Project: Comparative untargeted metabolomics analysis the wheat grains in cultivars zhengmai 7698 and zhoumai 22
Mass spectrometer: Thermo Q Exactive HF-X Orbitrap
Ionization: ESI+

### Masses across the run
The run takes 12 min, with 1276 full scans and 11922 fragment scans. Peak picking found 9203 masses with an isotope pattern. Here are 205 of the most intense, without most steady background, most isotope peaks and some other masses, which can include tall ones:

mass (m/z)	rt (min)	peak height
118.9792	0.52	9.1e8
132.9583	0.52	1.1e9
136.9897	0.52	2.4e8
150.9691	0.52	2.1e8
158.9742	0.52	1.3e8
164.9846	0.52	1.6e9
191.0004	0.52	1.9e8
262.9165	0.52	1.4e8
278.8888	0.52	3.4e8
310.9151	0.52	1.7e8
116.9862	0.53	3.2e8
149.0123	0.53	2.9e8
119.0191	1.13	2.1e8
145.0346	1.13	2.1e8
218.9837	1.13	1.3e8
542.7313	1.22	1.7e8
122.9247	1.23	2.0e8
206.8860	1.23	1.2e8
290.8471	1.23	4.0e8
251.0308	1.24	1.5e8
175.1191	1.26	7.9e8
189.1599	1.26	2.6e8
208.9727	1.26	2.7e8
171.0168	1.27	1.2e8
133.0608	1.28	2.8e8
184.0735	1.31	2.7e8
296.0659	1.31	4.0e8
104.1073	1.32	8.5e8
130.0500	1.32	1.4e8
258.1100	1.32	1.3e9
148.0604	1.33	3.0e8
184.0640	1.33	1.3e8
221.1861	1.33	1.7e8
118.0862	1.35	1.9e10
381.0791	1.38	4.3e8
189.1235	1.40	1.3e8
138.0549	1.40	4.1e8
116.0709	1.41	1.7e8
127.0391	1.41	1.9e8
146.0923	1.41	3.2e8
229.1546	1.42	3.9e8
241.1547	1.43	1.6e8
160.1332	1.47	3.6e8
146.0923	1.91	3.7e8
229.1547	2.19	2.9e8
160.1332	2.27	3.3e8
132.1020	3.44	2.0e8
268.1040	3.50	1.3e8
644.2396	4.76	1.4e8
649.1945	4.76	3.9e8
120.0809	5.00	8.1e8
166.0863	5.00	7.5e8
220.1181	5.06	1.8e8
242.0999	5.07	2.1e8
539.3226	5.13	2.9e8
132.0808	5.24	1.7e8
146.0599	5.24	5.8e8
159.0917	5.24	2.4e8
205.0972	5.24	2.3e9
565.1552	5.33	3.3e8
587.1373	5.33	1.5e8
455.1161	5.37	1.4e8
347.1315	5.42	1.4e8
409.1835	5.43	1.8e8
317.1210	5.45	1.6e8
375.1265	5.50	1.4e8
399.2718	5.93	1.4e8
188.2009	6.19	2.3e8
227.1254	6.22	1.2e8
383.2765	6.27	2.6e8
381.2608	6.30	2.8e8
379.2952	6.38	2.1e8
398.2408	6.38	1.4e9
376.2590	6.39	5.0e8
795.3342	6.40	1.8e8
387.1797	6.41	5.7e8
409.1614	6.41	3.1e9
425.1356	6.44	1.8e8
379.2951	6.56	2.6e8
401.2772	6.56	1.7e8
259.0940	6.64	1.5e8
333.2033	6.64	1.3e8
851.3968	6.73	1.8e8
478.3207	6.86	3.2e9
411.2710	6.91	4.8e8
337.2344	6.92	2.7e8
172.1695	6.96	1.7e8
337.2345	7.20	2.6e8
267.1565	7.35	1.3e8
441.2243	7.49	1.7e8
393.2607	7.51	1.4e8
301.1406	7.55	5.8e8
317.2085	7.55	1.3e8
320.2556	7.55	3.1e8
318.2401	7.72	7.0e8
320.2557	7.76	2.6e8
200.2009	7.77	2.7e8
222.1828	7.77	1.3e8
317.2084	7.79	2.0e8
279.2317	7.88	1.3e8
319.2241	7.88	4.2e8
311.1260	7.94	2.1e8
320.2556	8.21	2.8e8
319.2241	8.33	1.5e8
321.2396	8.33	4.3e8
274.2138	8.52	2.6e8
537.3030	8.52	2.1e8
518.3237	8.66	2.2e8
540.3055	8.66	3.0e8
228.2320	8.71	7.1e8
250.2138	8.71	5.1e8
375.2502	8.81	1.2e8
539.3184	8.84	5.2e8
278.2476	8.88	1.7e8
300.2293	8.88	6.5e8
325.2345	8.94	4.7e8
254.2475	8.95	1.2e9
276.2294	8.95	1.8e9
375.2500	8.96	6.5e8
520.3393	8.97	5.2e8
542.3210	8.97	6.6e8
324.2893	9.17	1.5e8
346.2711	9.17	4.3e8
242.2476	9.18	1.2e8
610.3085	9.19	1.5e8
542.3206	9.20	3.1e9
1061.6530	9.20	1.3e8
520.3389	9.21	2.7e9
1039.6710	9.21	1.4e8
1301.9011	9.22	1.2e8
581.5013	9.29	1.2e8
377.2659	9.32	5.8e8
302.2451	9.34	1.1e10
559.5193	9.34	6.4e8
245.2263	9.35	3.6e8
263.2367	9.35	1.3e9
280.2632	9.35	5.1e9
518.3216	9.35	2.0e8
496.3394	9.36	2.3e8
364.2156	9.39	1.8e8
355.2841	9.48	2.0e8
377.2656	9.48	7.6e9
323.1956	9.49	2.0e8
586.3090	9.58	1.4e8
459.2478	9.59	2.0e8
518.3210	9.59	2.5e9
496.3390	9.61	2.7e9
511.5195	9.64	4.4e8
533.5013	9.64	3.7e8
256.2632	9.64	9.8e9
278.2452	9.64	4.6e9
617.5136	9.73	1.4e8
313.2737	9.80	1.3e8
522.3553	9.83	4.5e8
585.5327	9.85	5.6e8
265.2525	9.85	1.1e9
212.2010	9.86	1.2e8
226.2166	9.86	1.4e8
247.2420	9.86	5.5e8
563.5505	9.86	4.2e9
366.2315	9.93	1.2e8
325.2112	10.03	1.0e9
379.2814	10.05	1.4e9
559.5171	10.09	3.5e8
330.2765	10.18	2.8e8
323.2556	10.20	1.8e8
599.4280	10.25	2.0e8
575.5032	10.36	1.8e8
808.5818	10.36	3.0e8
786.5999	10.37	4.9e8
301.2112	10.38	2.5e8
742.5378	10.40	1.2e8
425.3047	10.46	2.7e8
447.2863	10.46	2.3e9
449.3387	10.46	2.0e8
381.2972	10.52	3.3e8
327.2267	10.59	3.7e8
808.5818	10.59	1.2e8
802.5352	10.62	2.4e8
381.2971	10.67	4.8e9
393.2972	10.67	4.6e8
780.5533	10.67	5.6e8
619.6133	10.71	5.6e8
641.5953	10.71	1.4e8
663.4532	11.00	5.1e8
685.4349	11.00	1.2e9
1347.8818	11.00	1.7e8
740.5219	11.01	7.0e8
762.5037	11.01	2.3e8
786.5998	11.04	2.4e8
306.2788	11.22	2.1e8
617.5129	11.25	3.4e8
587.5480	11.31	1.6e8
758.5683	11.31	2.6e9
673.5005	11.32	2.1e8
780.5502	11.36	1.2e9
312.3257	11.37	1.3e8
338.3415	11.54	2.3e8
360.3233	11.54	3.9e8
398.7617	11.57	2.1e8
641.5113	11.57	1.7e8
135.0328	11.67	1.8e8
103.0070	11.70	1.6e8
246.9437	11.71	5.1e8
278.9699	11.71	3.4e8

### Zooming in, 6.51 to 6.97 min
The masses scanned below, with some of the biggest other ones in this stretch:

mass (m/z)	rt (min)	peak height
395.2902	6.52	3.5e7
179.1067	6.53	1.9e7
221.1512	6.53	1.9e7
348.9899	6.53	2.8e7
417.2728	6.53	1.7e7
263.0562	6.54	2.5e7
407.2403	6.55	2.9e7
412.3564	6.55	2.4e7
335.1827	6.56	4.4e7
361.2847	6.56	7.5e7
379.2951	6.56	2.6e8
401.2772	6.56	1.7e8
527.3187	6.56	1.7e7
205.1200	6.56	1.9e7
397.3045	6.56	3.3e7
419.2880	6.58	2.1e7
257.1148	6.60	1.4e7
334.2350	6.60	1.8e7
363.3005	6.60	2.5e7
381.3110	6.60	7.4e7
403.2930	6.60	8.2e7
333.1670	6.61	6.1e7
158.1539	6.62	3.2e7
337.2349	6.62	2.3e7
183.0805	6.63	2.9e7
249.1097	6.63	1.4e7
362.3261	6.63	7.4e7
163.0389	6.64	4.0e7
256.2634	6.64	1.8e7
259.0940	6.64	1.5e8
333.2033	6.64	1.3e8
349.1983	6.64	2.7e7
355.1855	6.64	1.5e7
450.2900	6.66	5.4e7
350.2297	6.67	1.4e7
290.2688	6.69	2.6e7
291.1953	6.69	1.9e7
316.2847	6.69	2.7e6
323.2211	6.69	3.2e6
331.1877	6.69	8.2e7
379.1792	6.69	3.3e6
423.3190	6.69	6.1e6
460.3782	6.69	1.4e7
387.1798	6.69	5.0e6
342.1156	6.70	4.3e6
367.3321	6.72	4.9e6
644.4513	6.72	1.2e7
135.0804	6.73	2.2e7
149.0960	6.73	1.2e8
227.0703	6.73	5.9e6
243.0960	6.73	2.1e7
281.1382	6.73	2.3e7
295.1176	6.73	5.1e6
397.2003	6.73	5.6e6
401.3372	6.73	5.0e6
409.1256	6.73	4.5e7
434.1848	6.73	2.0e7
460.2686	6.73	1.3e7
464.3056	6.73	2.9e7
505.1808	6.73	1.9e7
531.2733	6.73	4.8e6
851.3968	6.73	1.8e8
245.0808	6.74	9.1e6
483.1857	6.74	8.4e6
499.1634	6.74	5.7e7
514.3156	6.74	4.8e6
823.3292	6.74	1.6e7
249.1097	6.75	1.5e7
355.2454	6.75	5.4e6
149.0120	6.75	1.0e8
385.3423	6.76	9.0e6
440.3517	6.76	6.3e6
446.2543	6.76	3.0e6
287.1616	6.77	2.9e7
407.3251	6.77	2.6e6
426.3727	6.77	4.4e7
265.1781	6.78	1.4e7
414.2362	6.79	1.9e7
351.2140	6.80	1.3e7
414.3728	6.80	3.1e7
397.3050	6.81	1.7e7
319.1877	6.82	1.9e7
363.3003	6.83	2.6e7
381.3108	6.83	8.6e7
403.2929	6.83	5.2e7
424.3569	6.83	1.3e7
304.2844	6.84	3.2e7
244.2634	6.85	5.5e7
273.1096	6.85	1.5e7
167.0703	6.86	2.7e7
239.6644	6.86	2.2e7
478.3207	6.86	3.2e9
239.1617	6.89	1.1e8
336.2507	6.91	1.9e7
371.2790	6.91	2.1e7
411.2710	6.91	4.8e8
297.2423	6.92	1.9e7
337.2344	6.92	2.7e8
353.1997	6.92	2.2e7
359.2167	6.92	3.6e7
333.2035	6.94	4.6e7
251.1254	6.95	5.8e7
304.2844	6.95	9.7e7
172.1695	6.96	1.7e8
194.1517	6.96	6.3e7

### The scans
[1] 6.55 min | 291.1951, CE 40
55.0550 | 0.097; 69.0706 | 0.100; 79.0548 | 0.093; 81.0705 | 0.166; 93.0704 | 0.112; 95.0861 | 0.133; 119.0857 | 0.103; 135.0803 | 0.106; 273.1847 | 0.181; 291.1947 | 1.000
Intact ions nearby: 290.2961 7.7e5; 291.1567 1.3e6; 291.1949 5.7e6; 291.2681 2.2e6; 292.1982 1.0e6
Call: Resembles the [M+H-H2O]+ spectrum of FA 18:3;O2 (m/z 293.2111); the precursor differs by -H2. (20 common, 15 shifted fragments) That gives C18H27O3+. Treat the relationship as a lead only.
Peak assignments: m/z 291.1947 precursor; m/z 273.1847 C18H25O2+ loss of H2O; m/z 135.0803 C9H11O+; m/z 119.0857 C9H11+; m/z 95.0861 C7H11+; m/z 93.0704 C7H9+; m/z 81.0705 C6H9+; m/z 79.0548 C6H7+; m/z 69.0706 C5H9+; m/z 55.0550 C4H7+

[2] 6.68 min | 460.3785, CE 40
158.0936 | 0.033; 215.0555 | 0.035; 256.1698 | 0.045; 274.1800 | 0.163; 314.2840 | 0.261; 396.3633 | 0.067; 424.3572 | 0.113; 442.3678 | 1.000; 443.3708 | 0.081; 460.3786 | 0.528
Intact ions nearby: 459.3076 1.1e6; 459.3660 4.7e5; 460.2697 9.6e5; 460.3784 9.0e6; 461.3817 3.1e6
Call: Likely formula C29H49NO3 ([M+H]+, ion C29H50NO3+). Confidence 0.75.
Peak assignments: m/z 460.3786 precursor; m/z 442.3678 C29H48NO2+ loss of H2O; m/z 424.3572 C29H46NO+ loss of 2 H2O; m/z 396.3633 C28H46N+ loss of CH2O2 + H2O; m/z 314.2840 C22H36N+; m/z 274.1800 C17H24NO2+

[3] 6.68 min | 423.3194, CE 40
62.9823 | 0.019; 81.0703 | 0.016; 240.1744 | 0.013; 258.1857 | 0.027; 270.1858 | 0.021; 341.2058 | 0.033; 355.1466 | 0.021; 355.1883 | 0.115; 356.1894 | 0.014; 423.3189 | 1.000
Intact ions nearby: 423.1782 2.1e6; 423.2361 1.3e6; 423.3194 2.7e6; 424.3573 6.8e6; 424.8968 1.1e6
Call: Composition C22H44N2NaO4+; not identified further. Another ion of the same compound would help confirm this. The spectrum may be mixed.

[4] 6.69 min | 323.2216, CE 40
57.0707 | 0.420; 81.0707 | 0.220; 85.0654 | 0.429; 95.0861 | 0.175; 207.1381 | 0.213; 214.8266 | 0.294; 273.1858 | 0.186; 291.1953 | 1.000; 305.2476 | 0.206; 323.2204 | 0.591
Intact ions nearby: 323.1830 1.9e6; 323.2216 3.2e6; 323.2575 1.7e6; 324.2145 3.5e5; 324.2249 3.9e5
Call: Mass differences fit CH4O to 291.1953. Formula candidates: C19H31O4+ 0.78. If right, neutral C19H30O4, [M+H]+. Assuming C19H31O4+: peaks explained: 291.1953 C18H27O3+, 273.1858 C18H25O2+, 207.1381 C13H19O2+, 95.0861 C7H11+, 85.0654 C5H9O+, 81.0707 C6H9+, 57.0707 C4H9+. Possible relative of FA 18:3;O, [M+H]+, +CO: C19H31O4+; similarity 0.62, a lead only. The spectrum may be mixed.

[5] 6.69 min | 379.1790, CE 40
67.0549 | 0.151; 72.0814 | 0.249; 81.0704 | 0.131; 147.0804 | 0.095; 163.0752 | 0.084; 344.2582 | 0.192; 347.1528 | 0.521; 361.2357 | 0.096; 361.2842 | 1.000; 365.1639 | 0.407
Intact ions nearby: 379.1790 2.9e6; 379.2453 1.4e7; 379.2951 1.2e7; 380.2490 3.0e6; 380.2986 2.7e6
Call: Mass differences fit CH4O to 347.1528. Small ions: 81.0704 C6H9+, 72.0814 C4H10N+, 67.0549 C5H7+. The spectrum may be mixed.

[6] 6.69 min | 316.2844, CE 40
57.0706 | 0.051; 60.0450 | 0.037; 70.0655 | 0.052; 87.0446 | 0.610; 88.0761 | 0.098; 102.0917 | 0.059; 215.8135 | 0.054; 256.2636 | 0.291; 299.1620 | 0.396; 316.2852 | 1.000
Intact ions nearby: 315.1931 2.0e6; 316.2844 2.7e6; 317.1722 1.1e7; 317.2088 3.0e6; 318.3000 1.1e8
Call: Composition C18H38NO3+; not identified further. Confidence 0.99.
Chance of each structure for C18H37NO3 [M+H]+: 2-[dodecyl(2-hydroxyethyl)amino]ethyl acetate, CCCCCCCCCCCCN(CCO)CCOC(C)=O (0.28); none of these (0.72)
Peak assignments: m/z 316.2852 precursor; m/z 256.2636 C16H34NO+ loss of C2H4O2; m/z 102.0917 C5H12NO+; m/z 88.0761 C4H10NO+; m/z 87.0446 C4H7O2+; m/z 70.0655 C4H8N+; m/z 60.0450 C2H6NO+; m/z 57.0706 C4H9+

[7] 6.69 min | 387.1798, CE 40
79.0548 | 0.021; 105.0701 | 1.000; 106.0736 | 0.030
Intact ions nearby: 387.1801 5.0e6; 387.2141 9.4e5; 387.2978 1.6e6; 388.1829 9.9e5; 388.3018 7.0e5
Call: Best ion formula, uncertain: C22H27O6+. Confidence 0.86.
Peak assignments: m/z 105.0701 C8H9+

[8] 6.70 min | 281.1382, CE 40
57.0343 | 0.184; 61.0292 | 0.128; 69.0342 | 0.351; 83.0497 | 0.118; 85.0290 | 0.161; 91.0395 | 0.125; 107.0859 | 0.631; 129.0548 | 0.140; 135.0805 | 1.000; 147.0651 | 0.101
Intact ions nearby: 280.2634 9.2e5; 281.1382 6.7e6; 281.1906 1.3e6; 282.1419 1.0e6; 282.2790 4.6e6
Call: Composition C15H21O5+; not identified further. Confidence 1.00.
Chance of each structure for C15H22O6 [M+H-H2O]+: Cc1ccc(C2OC(CO)C(O)C(C(O)CO)O2)cc1C (0.27); Cc1ccc(C2OCC(O)C(C(O)C(O)CO)O2)cc1C (0.09); Cc1ccc(C2OCC(O)C(C(O)C(O)CO)O2)c(C)c1 (0.07); none of these (0.57)
Peak assignments: m/z 147.0651 C6H11O4+; m/z 135.0805 C9H11O+; m/z 129.0548 C6H9O3+; m/z 107.0859 C8H11+; m/z 91.0395 C3H7O3+; m/z 85.0290 C4H5O2+; m/z 83.0497 C5H7O+; m/z 69.0342 C4H5O+; m/z 61.0292 C2H5O2+; m/z 57.0343 C3H5O+

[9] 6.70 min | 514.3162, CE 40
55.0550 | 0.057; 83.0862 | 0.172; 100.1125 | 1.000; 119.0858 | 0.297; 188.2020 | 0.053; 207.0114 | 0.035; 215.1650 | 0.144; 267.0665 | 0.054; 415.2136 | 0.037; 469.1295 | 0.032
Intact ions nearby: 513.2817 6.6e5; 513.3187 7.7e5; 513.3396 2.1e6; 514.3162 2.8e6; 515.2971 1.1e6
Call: Best ion formula, uncertain: C30H44NO6+. Confidence 0.81.
Peak assignments: m/z 267.0665 C16H11O4+; m/z 215.1650 C12H23O3+; m/z 188.2020 C11H26NO+; m/z 119.0858 C9H11+; m/z 100.1125 C6H14N+; m/z 83.0862 C6H11+; m/z 55.0550 C4H7+

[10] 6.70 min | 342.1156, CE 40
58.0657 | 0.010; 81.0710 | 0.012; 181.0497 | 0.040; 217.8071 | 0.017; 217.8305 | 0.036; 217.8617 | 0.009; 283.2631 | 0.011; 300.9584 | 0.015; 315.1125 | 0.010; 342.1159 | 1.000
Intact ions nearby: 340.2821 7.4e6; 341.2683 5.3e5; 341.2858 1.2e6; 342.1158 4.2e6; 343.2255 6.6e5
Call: Small ions: 58.0657 C3H8N+.

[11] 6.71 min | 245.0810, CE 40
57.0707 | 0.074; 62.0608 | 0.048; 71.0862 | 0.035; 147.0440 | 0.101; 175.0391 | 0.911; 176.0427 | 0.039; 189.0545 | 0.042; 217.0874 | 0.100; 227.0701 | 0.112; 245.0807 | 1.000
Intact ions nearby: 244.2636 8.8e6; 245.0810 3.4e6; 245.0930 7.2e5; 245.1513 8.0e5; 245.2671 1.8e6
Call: Composition C14H13O4+; not identified further. Confidence 1.00. Likely class: Coumarins and derivatives.
Peak assignments: m/z 245.0807 precursor; m/z 227.0701 C14H11O3+ loss of H2O; m/z 217.0874 C13H13O3+ loss of CO; m/z 189.0545 C11H9O3+ loss of C3H4O; m/z 175.0391 C10H7O3+ loss of C4H6O; m/z 147.0440 C9H7O2+ loss of C5H6O2

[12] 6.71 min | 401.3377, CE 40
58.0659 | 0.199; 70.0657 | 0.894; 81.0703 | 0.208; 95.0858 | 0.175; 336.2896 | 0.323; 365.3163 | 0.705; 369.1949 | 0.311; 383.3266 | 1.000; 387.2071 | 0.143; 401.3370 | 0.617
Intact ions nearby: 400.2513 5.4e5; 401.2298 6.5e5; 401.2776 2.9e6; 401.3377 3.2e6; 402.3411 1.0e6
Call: Likely formula C22H44N2O4 ([M+H]+, ion C22H45N2O4+). Confidence 0.92.
Peak assignments: m/z 401.3370 precursor; m/z 383.3266 C22H43N2O3+ loss of H2O; m/z 365.3163 C22H41N2O2+ loss of 2 H2O; m/z 336.2896 C21H38NO2+; m/z 95.0858 C7H11+; m/z 81.0703 C6H9+; m/z 70.0657 C4H8N+; m/z 58.0659 C3H8N+

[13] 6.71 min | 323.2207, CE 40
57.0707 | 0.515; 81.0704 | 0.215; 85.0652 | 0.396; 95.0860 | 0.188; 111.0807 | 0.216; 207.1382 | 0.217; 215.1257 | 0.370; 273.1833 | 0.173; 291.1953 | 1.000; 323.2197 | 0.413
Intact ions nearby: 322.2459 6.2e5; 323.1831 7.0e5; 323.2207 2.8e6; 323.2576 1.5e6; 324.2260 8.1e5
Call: A weak lead: FA 18:4;O2 methyl ester, C19H30O4, [M+H]+. Confidence 0.57.
Peak assignments: m/z 323.2197 precursor; m/z 291.1953 C18H27O3+ loss of CH4O; m/z 207.1382 C13H19O2+; m/z 111.0807 C7H11O+; m/z 95.0860 C7H11+; m/z 85.0652 C5H9O+; m/z 81.0704 C6H9+; m/z 57.0707 C4H9+

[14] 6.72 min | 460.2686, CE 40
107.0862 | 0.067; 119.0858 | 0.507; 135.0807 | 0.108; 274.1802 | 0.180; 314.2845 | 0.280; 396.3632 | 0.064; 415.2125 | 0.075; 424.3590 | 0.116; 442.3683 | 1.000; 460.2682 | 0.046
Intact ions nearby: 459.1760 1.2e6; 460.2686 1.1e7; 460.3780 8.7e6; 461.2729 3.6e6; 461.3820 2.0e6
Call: Small ions: 135.0807 C9H11O+, 119.0858 C9H11+, 107.0862 C8H11+.

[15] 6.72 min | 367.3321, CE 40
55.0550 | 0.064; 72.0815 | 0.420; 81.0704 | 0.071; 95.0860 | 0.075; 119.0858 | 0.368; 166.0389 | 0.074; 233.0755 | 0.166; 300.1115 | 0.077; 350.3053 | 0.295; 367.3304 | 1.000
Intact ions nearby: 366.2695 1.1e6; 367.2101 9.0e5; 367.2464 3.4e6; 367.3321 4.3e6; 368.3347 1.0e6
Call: Formula candidates: C22H43N2O2+ 0.97. If right, neutral C22H42N2O2, [M+H]+. Assuming C22H43N2O2+: assigned product ions: 350.3053 C22H40NO2+, 119.0858 C9H11+, 95.0860 C7H11+, 81.0704 C6H9+, 72.0815 C4H10N+, 55.0550 C4H7+. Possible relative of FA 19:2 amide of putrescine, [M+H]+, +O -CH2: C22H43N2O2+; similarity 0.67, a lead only. The spectrum may be mixed.

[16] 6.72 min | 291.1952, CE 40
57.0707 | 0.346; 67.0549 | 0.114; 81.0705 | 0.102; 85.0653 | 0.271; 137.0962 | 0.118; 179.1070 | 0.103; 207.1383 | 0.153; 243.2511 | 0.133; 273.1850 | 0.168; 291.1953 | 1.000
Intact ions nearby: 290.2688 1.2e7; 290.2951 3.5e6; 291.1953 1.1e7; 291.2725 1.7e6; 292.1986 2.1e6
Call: Composition C18H27O3+; not identified further. Confidence 0.99.
Peak assignments: m/z 291.1953 precursor; m/z 273.1850 C18H25O2+ loss of H2O; m/z 207.1383 C13H19O2+ loss of C5H8O; m/z 179.1070 C11H15O2+; m/z 137.0962 C9H13O+; m/z 85.0653 C5H9O+; m/z 81.0705 C6H9+; m/z 67.0549 C5H7+; m/z 57.0707 C4H9+

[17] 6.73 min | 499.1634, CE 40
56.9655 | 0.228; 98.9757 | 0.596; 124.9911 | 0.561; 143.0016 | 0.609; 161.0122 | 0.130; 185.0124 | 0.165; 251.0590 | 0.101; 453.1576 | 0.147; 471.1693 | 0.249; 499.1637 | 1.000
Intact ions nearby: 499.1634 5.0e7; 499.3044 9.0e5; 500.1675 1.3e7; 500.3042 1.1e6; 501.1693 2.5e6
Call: Mass differences fit CO to 471.1693.

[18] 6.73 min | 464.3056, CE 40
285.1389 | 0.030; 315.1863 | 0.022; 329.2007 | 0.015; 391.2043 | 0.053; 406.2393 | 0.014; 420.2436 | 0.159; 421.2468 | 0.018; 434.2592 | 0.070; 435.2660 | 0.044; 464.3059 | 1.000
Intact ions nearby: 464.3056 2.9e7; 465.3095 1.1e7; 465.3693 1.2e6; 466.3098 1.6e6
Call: Best ion formula, uncertain: C32H38N3+. Confidence 0.51.
Peak assignments: m/z 464.3059 precursor; m/z 434.2592 C30H32N3+ loss of C2H6; m/z 420.2436 C29H30N3+ loss of C3H8; m/z 315.1863 C22H23N2+; m/z 285.1389 C20H17N2+

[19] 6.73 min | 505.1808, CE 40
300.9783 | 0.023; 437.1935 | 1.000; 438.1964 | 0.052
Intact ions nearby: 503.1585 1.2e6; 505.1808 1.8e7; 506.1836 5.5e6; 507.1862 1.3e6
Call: Formula candidates: C26H34O6PS+ 0.11.

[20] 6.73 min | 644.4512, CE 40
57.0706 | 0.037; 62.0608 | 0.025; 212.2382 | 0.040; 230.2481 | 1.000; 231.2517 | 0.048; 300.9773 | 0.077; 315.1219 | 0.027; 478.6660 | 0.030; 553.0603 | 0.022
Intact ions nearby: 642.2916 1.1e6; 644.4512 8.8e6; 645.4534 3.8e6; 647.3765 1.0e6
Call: Formula candidates: C31H67NO10P+ 0.12.

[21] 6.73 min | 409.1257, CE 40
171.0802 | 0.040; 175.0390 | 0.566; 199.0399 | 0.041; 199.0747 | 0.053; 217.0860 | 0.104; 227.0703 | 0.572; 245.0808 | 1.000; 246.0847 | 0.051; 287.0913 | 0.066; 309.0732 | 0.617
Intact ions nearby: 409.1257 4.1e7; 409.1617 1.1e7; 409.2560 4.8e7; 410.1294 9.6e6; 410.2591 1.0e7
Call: Level 2: (9-acetyloxy-8,8-dimethyl-2-oxo-9,10-dihydropyrano[2,3-f]chromen-10-yl) (Z)-2-methylbut-2-enoate | C21H22O7 | [M+Na]+ | CC=C(C)C(=O)OC1c2c(ccc3ccc(=O)oc23)OC(C)(C)C1OC(C)=O. Belongs to Phenylpropanoids and polyketides > Coumarins and derivatives.
Peak assignments: m/z 309.0732 C16H14NaO5+; m/z 287.0913 C16H15O5+ (piece *C1c2c(ccc3ccc(=O)oc23)OC(C)(C)C1OC(C)=O); m/z 245.0808 C14H13O4+; m/z 227.0703 C14H11O3+; m/z 217.0860 C13H13O3+; m/z 199.0399 C12H7O3+; m/z 175.0390 C10H7O3+; m/z 171.0802 C12H11O+

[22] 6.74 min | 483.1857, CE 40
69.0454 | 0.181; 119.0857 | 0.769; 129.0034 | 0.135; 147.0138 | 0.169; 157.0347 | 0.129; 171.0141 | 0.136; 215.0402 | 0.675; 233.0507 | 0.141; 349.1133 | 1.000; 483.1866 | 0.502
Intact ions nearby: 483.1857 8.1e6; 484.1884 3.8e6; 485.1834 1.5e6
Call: Small ions: 119.0857 C9H11+, 69.0454 C3H5N2+.

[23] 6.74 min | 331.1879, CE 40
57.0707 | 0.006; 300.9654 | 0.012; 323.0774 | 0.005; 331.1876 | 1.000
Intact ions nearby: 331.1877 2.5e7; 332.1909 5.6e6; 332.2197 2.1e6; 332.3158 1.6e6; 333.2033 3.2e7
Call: Best ion formula, uncertain: C18H28NaO4+. This scan alone may not settle the call.

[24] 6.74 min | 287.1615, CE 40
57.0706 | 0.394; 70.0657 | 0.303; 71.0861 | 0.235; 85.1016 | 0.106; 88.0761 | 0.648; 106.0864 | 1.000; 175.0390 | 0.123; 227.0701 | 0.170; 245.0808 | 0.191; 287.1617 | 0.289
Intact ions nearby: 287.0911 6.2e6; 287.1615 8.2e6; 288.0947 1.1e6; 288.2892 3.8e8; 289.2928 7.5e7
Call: Small ions: 106.0864 C4H12NO2+, 88.0761 C4H10NO+, 85.1016 C6H13+, 71.0861 C5H11+, 70.0657 C4H8N+, 57.0706 C4H9+. Possible markers: 70.0657 (proline immonium).

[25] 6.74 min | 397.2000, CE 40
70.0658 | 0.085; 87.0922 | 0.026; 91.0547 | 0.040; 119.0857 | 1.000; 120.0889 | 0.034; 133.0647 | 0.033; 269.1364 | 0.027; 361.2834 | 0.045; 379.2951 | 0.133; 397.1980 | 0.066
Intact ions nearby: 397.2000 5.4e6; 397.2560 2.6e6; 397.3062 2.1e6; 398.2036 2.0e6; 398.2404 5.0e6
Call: Composition C24H29O5+; not identified further. Confidence 0.96.
Chance of each structure for C24H30O6 [M+H-H2O]+: Dimethyldibenzylidene sorbitol, Cc1ccc(C2OC3COC(c4ccc(C)c(C)c4)OC3C(C(O)CO)O2)cc1C (0.21); Cc1ccc(C)c(C2OC3COC(c4cc(C)ccc4C)OC3C(C(O)CO)O2)c1 (0.07); none of these (0.72)
Peak assignments: m/z 397.1980 precursor; m/z 119.0857 C9H11+; m/z 91.0547 C7H7+

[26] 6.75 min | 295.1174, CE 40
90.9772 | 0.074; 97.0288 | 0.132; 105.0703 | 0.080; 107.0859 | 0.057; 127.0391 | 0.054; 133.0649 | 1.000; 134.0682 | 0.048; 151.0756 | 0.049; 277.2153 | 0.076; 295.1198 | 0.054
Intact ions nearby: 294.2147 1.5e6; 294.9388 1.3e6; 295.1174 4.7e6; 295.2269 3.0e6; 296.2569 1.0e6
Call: Composition C15H19O6+; not identified further. Confidence 1.00.
Peak assignments: m/z 295.1198 precursor; m/z 151.0756 C9H11O2+; m/z 133.0649 C9H9O+; m/z 127.0391 C6H7O3+; m/z 107.0859 C8H11+; m/z 105.0703 C8H9+; m/z 97.0288 C5H5O2+

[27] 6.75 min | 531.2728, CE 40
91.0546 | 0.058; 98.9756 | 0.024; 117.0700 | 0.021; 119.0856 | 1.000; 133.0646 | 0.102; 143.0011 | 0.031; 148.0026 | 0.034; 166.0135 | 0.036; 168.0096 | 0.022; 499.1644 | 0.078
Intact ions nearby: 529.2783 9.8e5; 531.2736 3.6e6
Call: Small ions: 119.0856 C9H11+, 91.0546 C7H7+. Formula candidates: C25H43N2O8S+ 0.29.

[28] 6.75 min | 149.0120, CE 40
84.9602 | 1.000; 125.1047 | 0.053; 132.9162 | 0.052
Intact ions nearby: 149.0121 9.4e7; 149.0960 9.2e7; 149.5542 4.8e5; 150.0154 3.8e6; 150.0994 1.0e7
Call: Likely calcium adduct ion: CaC3H9O4+. This scan alone may not settle the call. Confidence 0.94. The spectrum may be mixed.

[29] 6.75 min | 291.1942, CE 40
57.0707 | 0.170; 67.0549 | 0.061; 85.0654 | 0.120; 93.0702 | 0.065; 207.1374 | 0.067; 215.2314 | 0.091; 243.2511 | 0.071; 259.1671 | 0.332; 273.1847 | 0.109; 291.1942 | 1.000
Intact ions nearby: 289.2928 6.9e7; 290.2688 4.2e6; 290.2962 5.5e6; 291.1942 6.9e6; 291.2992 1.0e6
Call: Mass differences fit H2O to 273.1847. Small ions: 93.0702 C7H9+, 85.0654 C5H9O+, 67.0549 C5H7+, 57.0707 C4H9+.

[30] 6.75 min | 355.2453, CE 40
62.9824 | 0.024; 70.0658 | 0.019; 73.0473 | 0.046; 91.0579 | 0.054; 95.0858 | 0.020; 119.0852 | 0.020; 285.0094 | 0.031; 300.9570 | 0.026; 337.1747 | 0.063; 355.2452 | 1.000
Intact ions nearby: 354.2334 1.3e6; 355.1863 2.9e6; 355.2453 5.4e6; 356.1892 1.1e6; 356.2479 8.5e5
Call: Small ions: 119.0852 C9H11+, 95.0858 C7H11+, 70.0658 C4H8N+. Possible markers: 70.0658 (proline immonium).

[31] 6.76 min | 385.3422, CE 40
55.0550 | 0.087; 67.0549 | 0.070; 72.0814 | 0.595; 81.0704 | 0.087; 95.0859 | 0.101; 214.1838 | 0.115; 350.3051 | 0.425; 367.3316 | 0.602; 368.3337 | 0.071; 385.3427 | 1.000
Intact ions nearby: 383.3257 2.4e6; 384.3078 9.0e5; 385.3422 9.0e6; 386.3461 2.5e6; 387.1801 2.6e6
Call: Likely formula C22H44N2O3 ([M+H]+, ion C22H45N2O3+). Confidence 0.97.
Peak assignments: m/z 385.3427 precursor; m/z 367.3316 C22H43N2O2+ loss of H2O; m/z 350.3051 C22H40NO2+ loss of H2O + NH3; m/z 95.0859 C7H11+; m/z 81.0704 C6H9+; m/z 72.0814 C4H10N+; m/z 67.0549 C5H7+; m/z 55.0550 C4H7+

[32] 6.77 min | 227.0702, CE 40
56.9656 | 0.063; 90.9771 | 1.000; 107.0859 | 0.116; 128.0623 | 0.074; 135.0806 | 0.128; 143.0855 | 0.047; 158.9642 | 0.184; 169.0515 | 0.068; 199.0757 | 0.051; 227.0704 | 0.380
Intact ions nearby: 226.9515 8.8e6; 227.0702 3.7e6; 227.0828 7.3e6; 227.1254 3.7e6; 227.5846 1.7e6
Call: Likely formula C14H10O3 ([M+H]+, ion C14H11O3+). Some main peaks are unassigned, so the spectrum may be mixed. The spectrum may be mixed.

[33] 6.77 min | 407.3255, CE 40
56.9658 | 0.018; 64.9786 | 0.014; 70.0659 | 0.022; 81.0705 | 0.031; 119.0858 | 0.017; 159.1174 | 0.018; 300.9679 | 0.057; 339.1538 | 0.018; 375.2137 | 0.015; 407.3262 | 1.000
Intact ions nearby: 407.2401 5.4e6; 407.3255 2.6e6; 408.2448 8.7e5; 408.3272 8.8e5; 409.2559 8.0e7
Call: Elutes with scan 31, and together they fit one molecule, C22H44N2O3, as [M+H]+ there and [M+Na]+ here. So this ion is probably C22H44N2NaO3+.

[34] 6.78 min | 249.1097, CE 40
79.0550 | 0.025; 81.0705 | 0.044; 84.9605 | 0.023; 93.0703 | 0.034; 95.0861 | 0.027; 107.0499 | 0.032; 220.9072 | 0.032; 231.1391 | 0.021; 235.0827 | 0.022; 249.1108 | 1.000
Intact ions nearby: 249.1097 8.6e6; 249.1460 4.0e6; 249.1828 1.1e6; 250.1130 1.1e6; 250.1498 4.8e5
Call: Likely formula C12H18O4 ([M+Na]+, ion C12H18NaO4+). Confidence 0.94.
Peak assignments: m/z 249.1108 precursor; m/z 107.0499 C7H7O+; m/z 95.0861 C7H11+; m/z 93.0703 C7H9+; m/z 81.0705 C6H9+; m/z 79.0550 C6H7+

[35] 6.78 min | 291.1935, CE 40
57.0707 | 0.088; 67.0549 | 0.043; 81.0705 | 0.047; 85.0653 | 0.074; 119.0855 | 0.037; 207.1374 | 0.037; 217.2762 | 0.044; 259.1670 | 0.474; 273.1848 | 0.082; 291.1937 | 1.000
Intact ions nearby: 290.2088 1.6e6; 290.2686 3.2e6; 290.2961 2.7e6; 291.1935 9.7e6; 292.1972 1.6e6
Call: Mass differences fit H2O to 273.1848, CH4O to 259.1670. Small ions: 119.0855 C9H11+, 85.0653 C5H9O+, 81.0705 C6H9+, 67.0549 C5H7+, 57.0707 C4H9+. Formula candidates: C16H28NaO3+ 0.25.

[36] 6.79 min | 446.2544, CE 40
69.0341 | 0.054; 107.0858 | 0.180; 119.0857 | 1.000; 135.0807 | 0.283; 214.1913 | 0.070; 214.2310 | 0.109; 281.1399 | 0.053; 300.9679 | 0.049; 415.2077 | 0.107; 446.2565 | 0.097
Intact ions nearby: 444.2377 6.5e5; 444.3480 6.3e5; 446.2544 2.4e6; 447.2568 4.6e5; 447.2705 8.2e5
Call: Likely formula C25H32O6 ([M+NH4]+, ion C25H36NO6+). Confidence 0.87.
Chance of each structure for C25H32O6 [M+NH4]+: Cc1ccc(C2OC(C(O)CO)C3OC(c4ccc(C)c(C)c4)OC(C)C3O2)cc1C (0.13); Cc1ccc(C2OC3COC(c4ccc(C(C)C)cc4)OC3C(C(O)CO)O2)cc1C (0.09); Cc1ccc(C2OCC3OC(c4ccc(C(C)C)cc4)OC(C(O)CO)C3O2)cc1C (0.05); none of these (0.73)
Peak assignments: m/z 446.2565 precursor; m/z 281.1399 C15H21O5+; m/z 135.0807 C9H11O+; m/z 119.0857 C9H11+; m/z 107.0858 C8H11+; m/z 69.0341 C4H5O+

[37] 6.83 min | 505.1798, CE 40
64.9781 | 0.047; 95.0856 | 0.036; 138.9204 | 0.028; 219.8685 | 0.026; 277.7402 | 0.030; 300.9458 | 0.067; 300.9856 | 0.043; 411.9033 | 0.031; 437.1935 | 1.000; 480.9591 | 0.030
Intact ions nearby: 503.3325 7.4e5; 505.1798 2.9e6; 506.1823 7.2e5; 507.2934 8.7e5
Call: Formula candidates: C22H30N2NaO10+ 0.08.

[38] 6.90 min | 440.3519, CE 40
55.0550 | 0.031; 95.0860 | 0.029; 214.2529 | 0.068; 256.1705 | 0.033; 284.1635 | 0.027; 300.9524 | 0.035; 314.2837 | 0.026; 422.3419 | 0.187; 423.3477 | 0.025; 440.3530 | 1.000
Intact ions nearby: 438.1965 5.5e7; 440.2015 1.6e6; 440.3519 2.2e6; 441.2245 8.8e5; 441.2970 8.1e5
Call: Best ion formula, uncertain: C29H46NO2+. Confidence 0.60.
Peak assignments: m/z 440.3530 precursor; m/z 422.3419 C29H44NO+ loss of H2O; m/z 256.1705 C17H22NO+; m/z 214.2529 C14H32N+; m/z 95.0860 C7H11+; m/z 55.0550 C4H7+

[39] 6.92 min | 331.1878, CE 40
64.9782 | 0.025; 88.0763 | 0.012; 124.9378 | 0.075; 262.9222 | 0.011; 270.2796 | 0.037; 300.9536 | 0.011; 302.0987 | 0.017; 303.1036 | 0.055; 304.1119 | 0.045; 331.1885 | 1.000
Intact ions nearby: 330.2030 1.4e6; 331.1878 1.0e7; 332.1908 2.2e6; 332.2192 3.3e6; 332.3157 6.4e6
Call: Best ion formula, uncertain: C18H28NaO4+. Another ion of the same compound would help confirm this.

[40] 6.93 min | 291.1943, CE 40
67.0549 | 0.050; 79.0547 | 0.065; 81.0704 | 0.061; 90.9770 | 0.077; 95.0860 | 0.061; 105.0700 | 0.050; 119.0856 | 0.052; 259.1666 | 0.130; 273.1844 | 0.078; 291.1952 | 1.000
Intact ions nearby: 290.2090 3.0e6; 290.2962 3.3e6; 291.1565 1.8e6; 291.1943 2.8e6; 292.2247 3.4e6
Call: Best ion formula, uncertain: C18H27O3+. Another ion of the same compound would help confirm this. Confidence 0.66. The spectrum may be mixed.
Peak assignments: m/z 291.1952 precursor; m/z 119.0856 C9H11+; m/z 105.0700 C8H9+; m/z 95.0860 C7H11+; m/z 81.0704 C6H9+; m/z 79.0547 C6H7+; m/z 67.0549 C5H7+

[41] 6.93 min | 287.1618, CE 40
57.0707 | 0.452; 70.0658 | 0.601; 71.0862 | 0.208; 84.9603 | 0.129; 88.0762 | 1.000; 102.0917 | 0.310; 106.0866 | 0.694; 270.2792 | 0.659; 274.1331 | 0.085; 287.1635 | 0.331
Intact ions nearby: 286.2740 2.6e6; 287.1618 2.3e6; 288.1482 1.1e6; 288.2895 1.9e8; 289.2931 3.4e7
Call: Small ions: 106.0866 C4H12NO2+, 102.0917 C5H12NO+, 88.0762 C4H10NO+, 71.0862 C5H11+, 70.0658 C4H8N+, 57.0707 C4H9+. Possible markers: 70.0658 (proline immonium).

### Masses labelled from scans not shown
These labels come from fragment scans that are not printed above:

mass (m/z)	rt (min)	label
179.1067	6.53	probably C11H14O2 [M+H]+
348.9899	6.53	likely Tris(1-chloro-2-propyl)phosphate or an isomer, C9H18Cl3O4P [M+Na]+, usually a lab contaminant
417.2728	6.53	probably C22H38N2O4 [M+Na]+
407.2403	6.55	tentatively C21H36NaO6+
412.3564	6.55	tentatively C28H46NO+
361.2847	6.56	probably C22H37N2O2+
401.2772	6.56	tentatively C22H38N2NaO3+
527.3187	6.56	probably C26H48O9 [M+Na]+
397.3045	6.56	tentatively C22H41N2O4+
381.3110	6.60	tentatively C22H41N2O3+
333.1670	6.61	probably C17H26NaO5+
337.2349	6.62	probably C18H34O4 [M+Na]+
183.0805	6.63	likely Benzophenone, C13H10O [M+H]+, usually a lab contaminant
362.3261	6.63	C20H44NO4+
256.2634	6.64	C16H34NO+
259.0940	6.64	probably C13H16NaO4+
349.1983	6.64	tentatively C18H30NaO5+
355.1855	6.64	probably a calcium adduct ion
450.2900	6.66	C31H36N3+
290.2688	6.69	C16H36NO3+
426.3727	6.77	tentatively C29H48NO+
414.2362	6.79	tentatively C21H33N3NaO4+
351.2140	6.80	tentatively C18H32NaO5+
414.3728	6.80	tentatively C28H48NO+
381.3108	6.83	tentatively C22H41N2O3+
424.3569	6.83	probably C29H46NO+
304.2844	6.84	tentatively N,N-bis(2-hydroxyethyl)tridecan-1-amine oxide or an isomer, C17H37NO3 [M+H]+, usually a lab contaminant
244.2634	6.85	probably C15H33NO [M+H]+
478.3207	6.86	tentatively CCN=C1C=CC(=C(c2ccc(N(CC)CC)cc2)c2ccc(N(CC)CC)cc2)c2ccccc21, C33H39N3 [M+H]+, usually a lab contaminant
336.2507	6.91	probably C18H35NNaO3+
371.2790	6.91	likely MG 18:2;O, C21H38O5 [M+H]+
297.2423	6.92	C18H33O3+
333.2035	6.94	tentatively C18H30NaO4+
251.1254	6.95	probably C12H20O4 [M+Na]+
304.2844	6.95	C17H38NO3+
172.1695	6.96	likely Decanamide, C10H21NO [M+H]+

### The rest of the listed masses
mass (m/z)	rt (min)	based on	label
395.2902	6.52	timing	probably [M+H]+ of the molecule that gives 417.2728 (C22H38N2O4)
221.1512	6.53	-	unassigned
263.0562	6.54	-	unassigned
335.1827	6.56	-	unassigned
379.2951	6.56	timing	probably [M+H-H2O]+ of the molecule that gives 397.3045 (tentatively C22H40N2O4)
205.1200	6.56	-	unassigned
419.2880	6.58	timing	probably [M+Na]+ of the molecule that gives 397.3045 (tentatively C22H40N2O4)
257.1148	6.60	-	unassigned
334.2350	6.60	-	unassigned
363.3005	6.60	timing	probably [M+H-H2O]+ of the molecule that gives 381.3110 (tentatively C22H40N2O3)
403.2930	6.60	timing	probably [M+Na]+ of the molecule that gives 381.3110 (tentatively C22H40N2O3)
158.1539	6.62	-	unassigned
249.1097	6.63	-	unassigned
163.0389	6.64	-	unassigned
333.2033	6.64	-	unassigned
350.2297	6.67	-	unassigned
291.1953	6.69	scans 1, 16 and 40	C18H27O3+
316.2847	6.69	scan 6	C18H38NO3+
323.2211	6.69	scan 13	tentatively FA 18:4;O2 methyl ester, C19H30O4 [M+H]+
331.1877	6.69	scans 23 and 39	tentatively C18H28NaO4+
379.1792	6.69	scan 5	unassigned
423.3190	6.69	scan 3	probably C22H44N2NaO4+ (the spectrum may be mixed)
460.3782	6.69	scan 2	probably C29H49NO3 [M+H]+
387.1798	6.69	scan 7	tentatively C22H27O6+
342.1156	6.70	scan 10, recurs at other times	unassigned (perhaps background, or a peak's tail)
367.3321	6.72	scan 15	unassigned
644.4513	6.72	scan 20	unassigned
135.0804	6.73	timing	probably an in-source fragment of the molecule that gives 281.1382 (C15H21O5+)
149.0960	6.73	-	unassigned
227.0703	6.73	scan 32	probably C14H10O3 [M+H]+ (the spectrum may be mixed)
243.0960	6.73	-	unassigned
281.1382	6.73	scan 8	C15H21O5+
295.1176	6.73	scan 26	C15H19O6+
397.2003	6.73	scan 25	C24H29O5+
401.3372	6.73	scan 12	probably C22H44N2O4 [M+H]+
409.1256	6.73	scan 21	putatively (9-acetyloxy-8,8-dimethyl-2-oxo-9,10-dihydropyrano[2,3-f]chromen-10-yl) (Z)-2-methylbut-2-enoate, C21H22O7 [M+Na]+
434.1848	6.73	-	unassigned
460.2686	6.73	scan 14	unassigned
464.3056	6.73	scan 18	tentatively C32H38N3+
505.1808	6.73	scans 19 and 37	unassigned
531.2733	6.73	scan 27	unassigned
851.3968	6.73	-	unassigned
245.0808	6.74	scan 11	C14H13O4+
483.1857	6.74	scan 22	unassigned
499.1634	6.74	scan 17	unassigned
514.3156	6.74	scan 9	tentatively C30H44NO6+
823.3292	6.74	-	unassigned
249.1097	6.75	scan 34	probably C12H18O4 [M+Na]+
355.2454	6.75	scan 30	unassigned
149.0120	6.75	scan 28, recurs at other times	probably a calcium adduct ion (perhaps background, or a peak's tail)
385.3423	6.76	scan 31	probably C22H44N2O3 [M+H]+
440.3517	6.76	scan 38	tentatively C29H46NO2+
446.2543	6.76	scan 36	probably C25H32O6 [M+NH4]+
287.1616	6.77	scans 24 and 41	unassigned
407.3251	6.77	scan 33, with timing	probably [M+Na]+ of the molecule that gives 385.3423 (C22H44N2O3)
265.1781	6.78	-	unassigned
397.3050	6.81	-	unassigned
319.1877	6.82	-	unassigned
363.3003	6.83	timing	probably [M+H-H2O]+ of the molecule that gives 381.3108 (tentatively C22H40N2O3)
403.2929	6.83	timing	probably [M+Na]+ of the molecule that gives 381.3108 (tentatively C22H40N2O3)
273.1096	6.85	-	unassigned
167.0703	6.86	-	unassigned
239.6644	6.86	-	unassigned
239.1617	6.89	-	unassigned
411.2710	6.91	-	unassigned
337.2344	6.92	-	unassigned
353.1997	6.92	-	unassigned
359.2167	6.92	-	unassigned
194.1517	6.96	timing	probably [M+Na]+ of the molecule that gives 172.1695 (likely Decanamide)

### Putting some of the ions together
- At 6.53 min, 2 masses probably come from one molecule, C22H38N2O4: 417.2728 [M+Na]+ and 395.2902 [M+H]+.
- At 6.56 min, 3 masses probably come from one molecule, C22H40N2O4: 397.3045 [M+H]+, 419.2880 [M+Na]+ and 379.2951 [M+H-H2O]+.
- At 6.60 min, 3 masses probably come from one molecule, C22H40N2O3: 381.3110 [M+H]+, 403.2930 [M+Na]+ and 363.3005 [M+H-H2O]+.
- At 6.76 min, 2 masses probably come from one molecule, C22H44N2O3: 385.3423 [M+H]+ and 407.3251 [M+Na]+.
- At 6.83 min, 3 masses probably come from one molecule, C22H40N2O3: 381.3108 [M+H]+, 403.2929 [M+Na]+ and 363.3003 [M+H-H2O]+.
- At 6.96 min, 2 masses probably come from one molecule, likely Decanamide (C10H21NO): 172.1695 [M+H]+ and 194.1517 [M+Na]+.